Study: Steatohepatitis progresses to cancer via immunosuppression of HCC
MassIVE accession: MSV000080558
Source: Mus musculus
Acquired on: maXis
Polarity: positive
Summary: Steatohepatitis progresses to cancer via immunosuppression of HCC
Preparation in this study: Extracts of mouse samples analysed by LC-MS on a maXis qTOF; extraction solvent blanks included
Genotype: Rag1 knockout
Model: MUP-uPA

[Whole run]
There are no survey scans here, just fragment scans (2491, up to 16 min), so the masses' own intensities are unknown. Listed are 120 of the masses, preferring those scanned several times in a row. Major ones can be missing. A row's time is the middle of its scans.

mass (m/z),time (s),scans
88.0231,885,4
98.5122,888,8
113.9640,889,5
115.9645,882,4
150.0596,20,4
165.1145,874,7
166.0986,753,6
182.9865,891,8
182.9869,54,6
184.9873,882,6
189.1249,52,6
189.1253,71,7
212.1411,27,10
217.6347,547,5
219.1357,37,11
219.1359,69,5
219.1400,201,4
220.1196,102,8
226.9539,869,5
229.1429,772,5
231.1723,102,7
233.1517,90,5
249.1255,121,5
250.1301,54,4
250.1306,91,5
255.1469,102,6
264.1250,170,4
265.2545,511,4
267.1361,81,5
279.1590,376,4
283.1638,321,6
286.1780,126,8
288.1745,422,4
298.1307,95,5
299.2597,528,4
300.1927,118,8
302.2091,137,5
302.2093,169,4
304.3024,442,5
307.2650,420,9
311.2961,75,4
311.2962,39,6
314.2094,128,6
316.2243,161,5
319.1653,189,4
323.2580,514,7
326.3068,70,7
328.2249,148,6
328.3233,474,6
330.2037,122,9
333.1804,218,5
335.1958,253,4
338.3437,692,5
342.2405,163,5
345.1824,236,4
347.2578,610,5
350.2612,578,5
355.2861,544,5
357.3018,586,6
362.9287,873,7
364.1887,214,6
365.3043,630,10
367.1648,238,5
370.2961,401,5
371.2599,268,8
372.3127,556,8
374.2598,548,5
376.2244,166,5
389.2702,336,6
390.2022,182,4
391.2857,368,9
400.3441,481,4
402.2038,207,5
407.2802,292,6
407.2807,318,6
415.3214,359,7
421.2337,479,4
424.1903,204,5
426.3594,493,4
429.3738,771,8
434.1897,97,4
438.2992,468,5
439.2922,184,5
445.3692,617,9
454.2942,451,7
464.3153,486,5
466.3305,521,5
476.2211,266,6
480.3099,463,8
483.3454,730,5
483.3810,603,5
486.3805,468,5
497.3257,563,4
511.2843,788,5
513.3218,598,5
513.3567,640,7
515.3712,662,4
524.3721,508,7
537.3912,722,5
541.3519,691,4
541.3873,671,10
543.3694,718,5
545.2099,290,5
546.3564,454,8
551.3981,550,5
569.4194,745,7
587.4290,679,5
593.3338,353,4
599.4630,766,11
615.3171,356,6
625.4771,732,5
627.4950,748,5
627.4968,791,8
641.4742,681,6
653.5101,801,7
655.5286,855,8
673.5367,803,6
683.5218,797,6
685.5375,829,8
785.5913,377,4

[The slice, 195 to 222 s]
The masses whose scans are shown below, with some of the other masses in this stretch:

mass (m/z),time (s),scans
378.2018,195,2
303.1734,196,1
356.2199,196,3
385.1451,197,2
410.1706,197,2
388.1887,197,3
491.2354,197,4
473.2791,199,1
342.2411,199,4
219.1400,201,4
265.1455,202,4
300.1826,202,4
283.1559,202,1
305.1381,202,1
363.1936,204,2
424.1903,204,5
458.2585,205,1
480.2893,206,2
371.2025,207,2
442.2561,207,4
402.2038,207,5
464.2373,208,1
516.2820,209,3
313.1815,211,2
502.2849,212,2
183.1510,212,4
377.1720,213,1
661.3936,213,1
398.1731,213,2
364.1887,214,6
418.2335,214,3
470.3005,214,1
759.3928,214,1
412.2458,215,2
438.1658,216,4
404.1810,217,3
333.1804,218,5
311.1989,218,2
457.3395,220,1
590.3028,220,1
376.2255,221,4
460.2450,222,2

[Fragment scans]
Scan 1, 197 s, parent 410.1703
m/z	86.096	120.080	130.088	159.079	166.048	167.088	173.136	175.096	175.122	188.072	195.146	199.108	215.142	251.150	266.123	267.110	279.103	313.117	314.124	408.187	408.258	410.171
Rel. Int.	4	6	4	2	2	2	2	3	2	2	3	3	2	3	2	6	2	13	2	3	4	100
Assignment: Ion C20H25N3NaO5+, likely [M+Na]+ of C20H25N3O5; structure open. Estimated probability 0.93. Likely class: Carboxylic acids and derivatives. Another ion of the same compound would help confirm this.
Peak formulas, by exact mass: 86.096 = C5H12N+ | 130.088 = C6H12NO2+ | 159.079 = C9H12NaO+ | 167.088 = C13H11+ | 188.072 = C11H10NO2+ | 267.110 = C14H16N2NaO2+ | 410.171 = C20H25N3NaO5+ (precursor)

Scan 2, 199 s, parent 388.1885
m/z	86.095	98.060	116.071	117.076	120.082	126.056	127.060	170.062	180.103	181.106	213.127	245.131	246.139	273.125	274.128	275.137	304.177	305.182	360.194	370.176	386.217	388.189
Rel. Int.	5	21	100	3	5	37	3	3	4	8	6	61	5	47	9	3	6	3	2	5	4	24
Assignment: Elutes with scan 1, and the two masses fit one molecule, C20H25N3O5, as [M+Na]+ there and [M+H]+ here. So this ion is probably C20H26N3O5+.
Candidates for C20H25N3O5 [M+H]+, with the chance of each: O=CN1CCCC1C(=O)NC(Cc1ccccc1)C(=O)N1CCCC1C(=O)O (in silico): 20% | none of these: 80%
Peak formulas, by exact mass: 98.060 = C5H8NO+ | 116.071 = C5H10NO2+ | 120.082 = C8H10N+ | 126.056 = C6H8NO2+ | 180.103 = C10H14NO2+ | 213.127 = C15H17O+ | 273.125 = C15H17N2O3+ | 370.176 = C20H24N3O4+ (H2O lost) | 388.189 = C20H26N3O5+ (precursor)

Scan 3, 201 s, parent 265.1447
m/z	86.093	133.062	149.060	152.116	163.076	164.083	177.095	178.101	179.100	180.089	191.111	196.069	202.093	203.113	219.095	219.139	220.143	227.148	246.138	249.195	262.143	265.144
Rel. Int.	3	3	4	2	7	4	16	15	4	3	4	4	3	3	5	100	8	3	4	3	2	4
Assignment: The ion is C15H21O4+. This scan alone may not settle the call. Estimated probability 0.94.
Peak formulas, by exact mass: 149.060 = C9H9O2+ | 163.076 = C10H11O2+ | 219.139 = C14H19O2+ (CH2O2 lost) | 265.144 = C15H21O4+ (precursor)

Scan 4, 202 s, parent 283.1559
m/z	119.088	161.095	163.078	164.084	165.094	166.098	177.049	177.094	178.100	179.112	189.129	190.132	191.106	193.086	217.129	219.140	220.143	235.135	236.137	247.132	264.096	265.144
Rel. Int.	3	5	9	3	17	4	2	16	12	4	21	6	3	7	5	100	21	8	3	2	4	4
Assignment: Ion C15H23O5+, likely [M+H]+ of C15H22O5; structure open. Estimated probability 0.95.
Peak formulas, by exact mass: 161.095 = C11H13O+ | 163.078 = C10H11O2+ | 165.094 = C10H13O2+ | 177.094 = C11H13O2+ | 189.129 = C13H17O+ (C2H6O4 lost) | 193.086 = C11H13O3+ (C4H10O2 lost) | 219.140 = C14H19O2+ (CH2O2 + H2O lost) | 235.135 = C14H19O3+ (CH4O2 lost) | 265.144 = C15H21O4+ (H2O lost)

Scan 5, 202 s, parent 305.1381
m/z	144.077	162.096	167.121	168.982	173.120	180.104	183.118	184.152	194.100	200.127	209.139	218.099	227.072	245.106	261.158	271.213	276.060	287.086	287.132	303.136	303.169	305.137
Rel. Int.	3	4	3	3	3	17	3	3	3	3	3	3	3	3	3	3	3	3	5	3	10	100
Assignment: Comes out with scan 4, and the two masses fit one molecule, C15H22O5, as [M+H]+ there and [M+Na]+ here. That would make the ion C15H22NaO5+.

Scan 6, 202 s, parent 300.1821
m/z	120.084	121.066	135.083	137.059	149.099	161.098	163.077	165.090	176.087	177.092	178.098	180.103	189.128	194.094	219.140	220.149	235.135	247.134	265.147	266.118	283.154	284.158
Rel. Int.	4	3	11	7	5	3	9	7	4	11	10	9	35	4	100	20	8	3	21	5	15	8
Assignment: Elutes with scan 4, and together they fit one molecule, C15H22O5, as [M+H]+ there and [M+NH4]+ here. The ion is then C15H26NO5+.
Peak formulas, by exact mass: 135.083 = C9H11O+ | 137.059 = C8H9O2+ | 149.099 = C10H13O+ | 163.077 = C10H11O2+ | 180.103 = C10H14NO2+ | 189.128 = C13H17O+ | 219.140 = C14H19O2+ | 235.135 = C14H19O3+ | 265.147 = C15H21O4+ (H2O + NH3 lost) | 283.154 = C15H23O5+ (NH3 lost)

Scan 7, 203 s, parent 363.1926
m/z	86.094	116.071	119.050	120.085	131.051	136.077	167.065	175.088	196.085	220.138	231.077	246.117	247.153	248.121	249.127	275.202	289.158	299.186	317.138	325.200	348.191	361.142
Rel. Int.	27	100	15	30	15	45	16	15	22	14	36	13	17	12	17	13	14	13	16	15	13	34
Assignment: Ion formula probably C19H27N2O5+. Estimated probability 0.58.
Candidates for C19H26N2O5 [M+H]+, with the chance of each: CC(C)(C)OC(=O)NC(Cc1ccccc1)C(=O)N1CCCC1C(=O)O: 38% | none of these: 62%
Peak formulas, by exact mass: 116.071 = C5H10NO2+ | 119.050 = C8H7O+ | 131.051 = C9H7O+ | 136.077 = C8H10NO+ | 167.065 = C4H11N2O5+ | 175.088 = C10H11N2O+ | 231.077 = C12H11N2O3+ | 247.153 = C12H23O5+ | 275.202 = C18H27O2+ (CN2O3 lost) | 289.158 = C16H21N2O3+ (C3H6O2 lost) | 317.138 = C18H21O5+ (CH6N2 lost)

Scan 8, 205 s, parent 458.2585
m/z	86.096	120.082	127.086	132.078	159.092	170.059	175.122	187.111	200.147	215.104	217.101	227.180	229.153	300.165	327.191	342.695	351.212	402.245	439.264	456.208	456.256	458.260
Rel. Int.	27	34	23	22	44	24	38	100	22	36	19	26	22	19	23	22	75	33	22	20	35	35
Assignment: Low-mass fragments fit 86.096 C5H12N+. Possible markers: 86.096 (leucine or isoleucine immonium). No confident formula. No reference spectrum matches.

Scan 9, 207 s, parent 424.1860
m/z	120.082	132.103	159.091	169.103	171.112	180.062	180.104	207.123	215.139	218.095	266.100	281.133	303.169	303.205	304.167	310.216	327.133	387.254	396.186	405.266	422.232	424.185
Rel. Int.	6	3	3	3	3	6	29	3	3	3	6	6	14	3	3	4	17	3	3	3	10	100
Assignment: Ion formula probably C21H27N3NaO5+. Another ion of the same compound would help confirm this. Estimated probability 0.69.
Peak formulas, by exact mass: 120.082 = C8H10N+ | 132.103 = C6H14NO2+ | 169.103 = C13H13+ | 180.104 = C10H14NO2+ | 207.123 = C9H19O5+ | 303.205 = C18H27N2O2+ | 424.185 = C21H27N3NaO5+ (precursor)

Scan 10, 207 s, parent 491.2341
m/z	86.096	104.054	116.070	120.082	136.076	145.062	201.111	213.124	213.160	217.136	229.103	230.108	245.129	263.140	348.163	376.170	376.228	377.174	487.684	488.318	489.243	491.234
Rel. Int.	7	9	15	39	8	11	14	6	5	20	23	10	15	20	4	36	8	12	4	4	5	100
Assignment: Ion C24H35N4O5S+, likely [M+H]+ of C24H34N4O5S; structure open. Estimated probability 0.90. Likely class: Polypeptides.
Candidates for C24H34N4O5S [M+H]+, with the chance of each: CSCCC(N)C(=O)N1CCCC1C(=O)NC(Cc1ccccc1)C(=O)N1CCCC1C(=O)O (in silico): 22% | none of these: 78%
Peak formulas, by exact mass: 86.096 = C5H12N+ | 104.054 = C4H10NS+ | 120.082 = C8H10N+ | 136.076 = C8H10NO+ | 145.062 = C5H9N2O3+ | 213.124 = C10H17N2O3+ | 213.160 = C11H21N2O2+ | 245.129 = C14H17N2O2+ | 263.140 = C14H19N2O3+ | 491.234 = C24H35N4O5S+ (precursor)

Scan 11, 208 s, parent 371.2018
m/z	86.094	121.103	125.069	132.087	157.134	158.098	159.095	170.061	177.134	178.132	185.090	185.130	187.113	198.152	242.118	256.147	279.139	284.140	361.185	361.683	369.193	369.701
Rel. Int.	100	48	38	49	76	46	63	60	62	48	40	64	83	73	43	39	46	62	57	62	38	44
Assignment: Low-mass fragments fit 121.103 C9H13+. No confident formula. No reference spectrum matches.

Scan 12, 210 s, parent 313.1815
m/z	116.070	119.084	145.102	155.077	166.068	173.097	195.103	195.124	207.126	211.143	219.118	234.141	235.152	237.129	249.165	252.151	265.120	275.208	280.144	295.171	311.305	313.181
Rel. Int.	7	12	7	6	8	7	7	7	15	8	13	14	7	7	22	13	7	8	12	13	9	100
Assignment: The ion is C20H25O3+. Estimated probability 0.91.
Peak formulas, by exact mass: 145.102 = C11H13+ | 173.097 = C12H13O+ | 195.103 = C11H15O3+ | 219.118 = C17H15+ | 235.152 = C18H19+ (C2H6O3 lost) | 237.129 = C17H17O+ (C3H8O2 lost) | 249.165 = C19H21+ (CH2O2 + H2O lost) | 295.171 = C20H23O2+ (H2O lost) | 313.181 = C20H25O3+ (precursor)

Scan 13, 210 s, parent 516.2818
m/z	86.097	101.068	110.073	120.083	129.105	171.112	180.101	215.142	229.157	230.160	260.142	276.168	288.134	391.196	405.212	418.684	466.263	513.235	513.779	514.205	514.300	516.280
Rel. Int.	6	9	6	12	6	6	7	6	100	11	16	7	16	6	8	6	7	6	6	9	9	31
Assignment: Low-mass fragments fit 86.097 C5H12N+. No confident formula. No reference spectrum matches.

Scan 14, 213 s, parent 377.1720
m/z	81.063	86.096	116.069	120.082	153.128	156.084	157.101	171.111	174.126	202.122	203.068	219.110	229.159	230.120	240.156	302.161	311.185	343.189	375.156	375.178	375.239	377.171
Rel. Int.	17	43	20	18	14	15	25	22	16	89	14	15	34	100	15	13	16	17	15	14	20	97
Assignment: Low-mass fragments fit 86.096 C5H12N+. Possible markers: 86.096 (leucine or isoleucine immonium). No confident formula. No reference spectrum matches.

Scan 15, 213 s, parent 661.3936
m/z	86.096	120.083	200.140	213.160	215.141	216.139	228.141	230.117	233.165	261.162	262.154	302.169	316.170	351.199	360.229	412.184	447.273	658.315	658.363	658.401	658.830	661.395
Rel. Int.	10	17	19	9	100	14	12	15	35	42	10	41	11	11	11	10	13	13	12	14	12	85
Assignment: Ion C33H53N6O8+, likely [M+H]+ of C33H52N6O8; structure open. Estimated probability 0.91. Likely class: Polypeptides. This scan alone may not settle the call.
Candidates for C33H52N6O8 [M+H]+, with the chance of each: CC(C)CC(NC(=O)C(N)Cc1ccccc1)C(=O)NC(C(=O)NC(CO)C(=O)N1CCCC1C(=O)NC(C(=O)O)C(C)C)C(C)C (in silico): 8% | CCC(C)C(NC(=O)C(N)Cc1ccccc1)C(=O)NC(C(=O)NC(CO)C(=O)N1CCCC1C(=O)NC(C(=O)O)C(C)C)C(C)C (in silico): 4% | none of these: 88%
Peak formulas, by exact mass: 86.096 = C5H12N+ | 120.083 = C8H10N+ | 200.140 = C9H18N3O2+ | 213.160 = C11H21N2O2+ | 215.141 = C10H19N2O3+ | 216.139 = C14H18NO+ | 228.141 = C15H18NO+ | 233.165 = C14H21N2O+ | 261.162 = C15H21N2O2+ | 412.184 = C17H26N5O7+ | 661.395 = C33H53N6O8+ (precursor)

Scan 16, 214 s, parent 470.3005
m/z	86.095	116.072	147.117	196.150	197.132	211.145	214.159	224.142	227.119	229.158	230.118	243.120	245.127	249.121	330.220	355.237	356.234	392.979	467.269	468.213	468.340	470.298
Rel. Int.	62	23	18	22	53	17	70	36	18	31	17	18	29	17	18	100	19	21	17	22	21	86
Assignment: Low-mass fragments fit 116.072 C5H10NO2+, 86.095 C5H12N+. Possible markers: 86.095 (leucine or isoleucine immonium). No confident formula. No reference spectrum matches.

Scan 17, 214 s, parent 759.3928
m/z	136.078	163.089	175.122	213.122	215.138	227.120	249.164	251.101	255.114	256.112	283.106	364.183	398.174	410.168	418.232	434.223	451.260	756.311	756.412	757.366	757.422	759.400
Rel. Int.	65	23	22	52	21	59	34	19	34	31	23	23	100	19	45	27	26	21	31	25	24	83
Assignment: No confident formula. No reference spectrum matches.

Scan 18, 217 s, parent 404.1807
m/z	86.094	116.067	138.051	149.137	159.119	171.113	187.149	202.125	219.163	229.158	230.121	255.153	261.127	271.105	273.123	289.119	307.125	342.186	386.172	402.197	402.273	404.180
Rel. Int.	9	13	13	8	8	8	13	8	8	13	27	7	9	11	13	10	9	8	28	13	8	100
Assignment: Mass differences fit H2O to 386.172. Formula candidates: C20H26N3O6+, score 0.27. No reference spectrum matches.

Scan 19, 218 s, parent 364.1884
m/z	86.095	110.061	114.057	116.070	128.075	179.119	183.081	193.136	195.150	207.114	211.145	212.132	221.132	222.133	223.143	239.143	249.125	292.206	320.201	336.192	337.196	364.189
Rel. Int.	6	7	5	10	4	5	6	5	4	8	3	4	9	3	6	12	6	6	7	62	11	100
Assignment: The ion is C18H26N3O5+. Estimated probability 0.92.
Peak formulas, by exact mass: 86.095 = C5H12N+ | 110.061 = C6H8NO+ | 114.057 = C5H8NO2+ | 116.070 = C5H10NO2+ | 179.119 = C10H15N2O+ | 183.081 = C13H11O+ | 193.136 = C11H17N2O+ | 195.150 = C11H19N2O+ | 207.114 = C11H15N2O2+ | 211.145 = C11H19N2O2+ | 223.143 = C12H19N2O2+ | 249.125 = C13H17N2O3+ | 292.206 = C16H26N3O2+ (C2O3 lost) | 320.201 = C17H26N3O3+ (CO2 lost) | 336.192 = C17H26N3O4+ (CO lost) | 364.189 = C18H26N3O5+ (precursor)

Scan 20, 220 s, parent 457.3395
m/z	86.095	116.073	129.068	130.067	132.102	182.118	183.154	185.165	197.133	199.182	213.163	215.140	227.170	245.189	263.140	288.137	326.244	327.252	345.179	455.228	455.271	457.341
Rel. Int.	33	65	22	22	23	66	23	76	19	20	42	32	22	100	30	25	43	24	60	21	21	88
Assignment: Ion C23H45N4O5+, likely [M+H]+ of C23H44N4O5; structure open. This scan alone may not settle the call. Estimated probability 0.92.
Peak formulas, by exact mass: 86.095 = C5H12N+ | 116.073 = C5H10NO2+ | 129.068 = C5H9N2O2+ | 130.067 = C9H8N+ | 132.102 = C6H14NO2+ | 182.118 = C10H16NO2+ | 185.165 = C10H21N2O+ | 197.133 = C15H17+ | 199.182 = C11H23N2O+ | 213.163 = C16H21+ | 215.140 = C10H19N2O3+ | 326.244 = C17H32N3O3+ | 327.252 = C19H35O4+ | 457.341 = C23H45N4O5+ (precursor)

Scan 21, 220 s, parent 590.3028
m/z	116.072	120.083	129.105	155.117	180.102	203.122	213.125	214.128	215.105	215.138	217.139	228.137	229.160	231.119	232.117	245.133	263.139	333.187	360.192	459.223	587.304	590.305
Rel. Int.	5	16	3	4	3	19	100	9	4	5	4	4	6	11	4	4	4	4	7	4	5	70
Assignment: Ion C29H44N5O6S+, likely [M+H]+ of C29H43N5O6S; structure open. Estimated probability 0.93. Likely class: Polypeptides.
Candidates for C29H43N5O6S [M+H]+, with the chance of each: CSCCC(NC(=O)C(N)C(C)C)C(=O)NC(Cc1ccccc1)C(=O)N1CCCC1C(=O)N1CCCC1C(=O)O (in silico): 20% | none of these: 80%
Peak formulas, by exact mass: 116.072 = C5H10NO2+ | 120.083 = C8H10N+ | 203.122 = C9H19N2OS+ | 213.125 = C10H17N2O3+ | 229.160 = C16H21O+ | 590.305 = C29H44N5O6S+ (precursor)

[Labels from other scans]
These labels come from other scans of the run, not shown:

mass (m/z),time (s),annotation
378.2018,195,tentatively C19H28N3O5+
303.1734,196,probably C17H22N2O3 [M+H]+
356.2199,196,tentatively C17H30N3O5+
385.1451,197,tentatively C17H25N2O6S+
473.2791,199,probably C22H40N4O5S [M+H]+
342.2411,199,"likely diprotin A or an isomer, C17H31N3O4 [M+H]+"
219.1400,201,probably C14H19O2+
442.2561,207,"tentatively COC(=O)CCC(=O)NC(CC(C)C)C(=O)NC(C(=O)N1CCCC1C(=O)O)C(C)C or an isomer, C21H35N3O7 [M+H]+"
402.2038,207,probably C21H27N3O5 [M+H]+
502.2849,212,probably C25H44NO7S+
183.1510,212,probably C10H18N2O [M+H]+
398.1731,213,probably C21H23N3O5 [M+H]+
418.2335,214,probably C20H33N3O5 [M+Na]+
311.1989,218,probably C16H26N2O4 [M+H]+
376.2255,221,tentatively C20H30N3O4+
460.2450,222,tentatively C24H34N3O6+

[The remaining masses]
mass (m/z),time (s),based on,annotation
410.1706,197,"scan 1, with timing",probably [M+Na]+ of the molecule that gives 388.1887 (C20H25N3O5)
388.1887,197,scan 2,probably C20H25N3O5 [M+H]+
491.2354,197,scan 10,probably C24H34N4O5S [M+H]+
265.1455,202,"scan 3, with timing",probably [M+H-H2O]+ of the molecule that gives 283.1559 (C15H22O5)
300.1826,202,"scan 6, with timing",probably [M+NH4]+ of the molecule that gives 283.1559 (C15H22O5)
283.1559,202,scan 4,probably C15H22O5 [M+H]+
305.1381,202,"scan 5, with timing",probably [M+Na]+ of the molecule that gives 283.1559 (C15H22O5)
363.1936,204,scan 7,tentatively C19H27N2O5+
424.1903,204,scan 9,tentatively C21H27N3NaO5+
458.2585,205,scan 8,unlabelled
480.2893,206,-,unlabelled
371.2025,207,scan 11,unlabelled
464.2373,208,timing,probably [M+Na]+ of the molecule that gives 442.2561 (C21H35N3O7)
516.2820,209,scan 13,unlabelled
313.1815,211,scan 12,C20H25O3+
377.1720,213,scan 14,unlabelled
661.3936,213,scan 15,probably C33H52N6O8 [M+H]+
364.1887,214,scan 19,C18H26N3O5+
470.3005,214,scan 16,unlabelled
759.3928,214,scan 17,unlabelled
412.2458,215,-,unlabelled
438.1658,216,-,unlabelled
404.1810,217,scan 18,unlabelled
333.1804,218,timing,probably [M+Na]+ of the molecule that gives 311.1989 (C16H26N2O4)
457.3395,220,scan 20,probably C23H44N4O5 [M+H]+
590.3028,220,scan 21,probably C29H43N5O6S [M+H]+

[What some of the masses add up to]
- At 197 s, 2 masses probably come from one molecule, C20H25N3O5: 388.1887 [M+H]+ and 410.1706 [M+Na]+.
- At 202 s, 4 masses probably come from one molecule, C15H22O5: 283.1559 [M+H]+, 305.1381 [M+Na]+, 300.1826 [M+NH4]+ and 265.1455 [M+H-H2O]+.
- At 207 s, 2 masses probably come from one molecule, tentatively COC(=O)CCC(=O)NC(CC(C)C)C(=O)NC(C(=O)N1CCCC1C(=O)O)C(C)C or an isomer (C21H35N3O7): 442.2561 [M+H]+ and 464.2373 [M+Na]+.
- At 218 s, 2 masses probably come from one molecule, C16H26N2O4: 311.1989 [M+H]+ and 333.1804 [M+Na]+.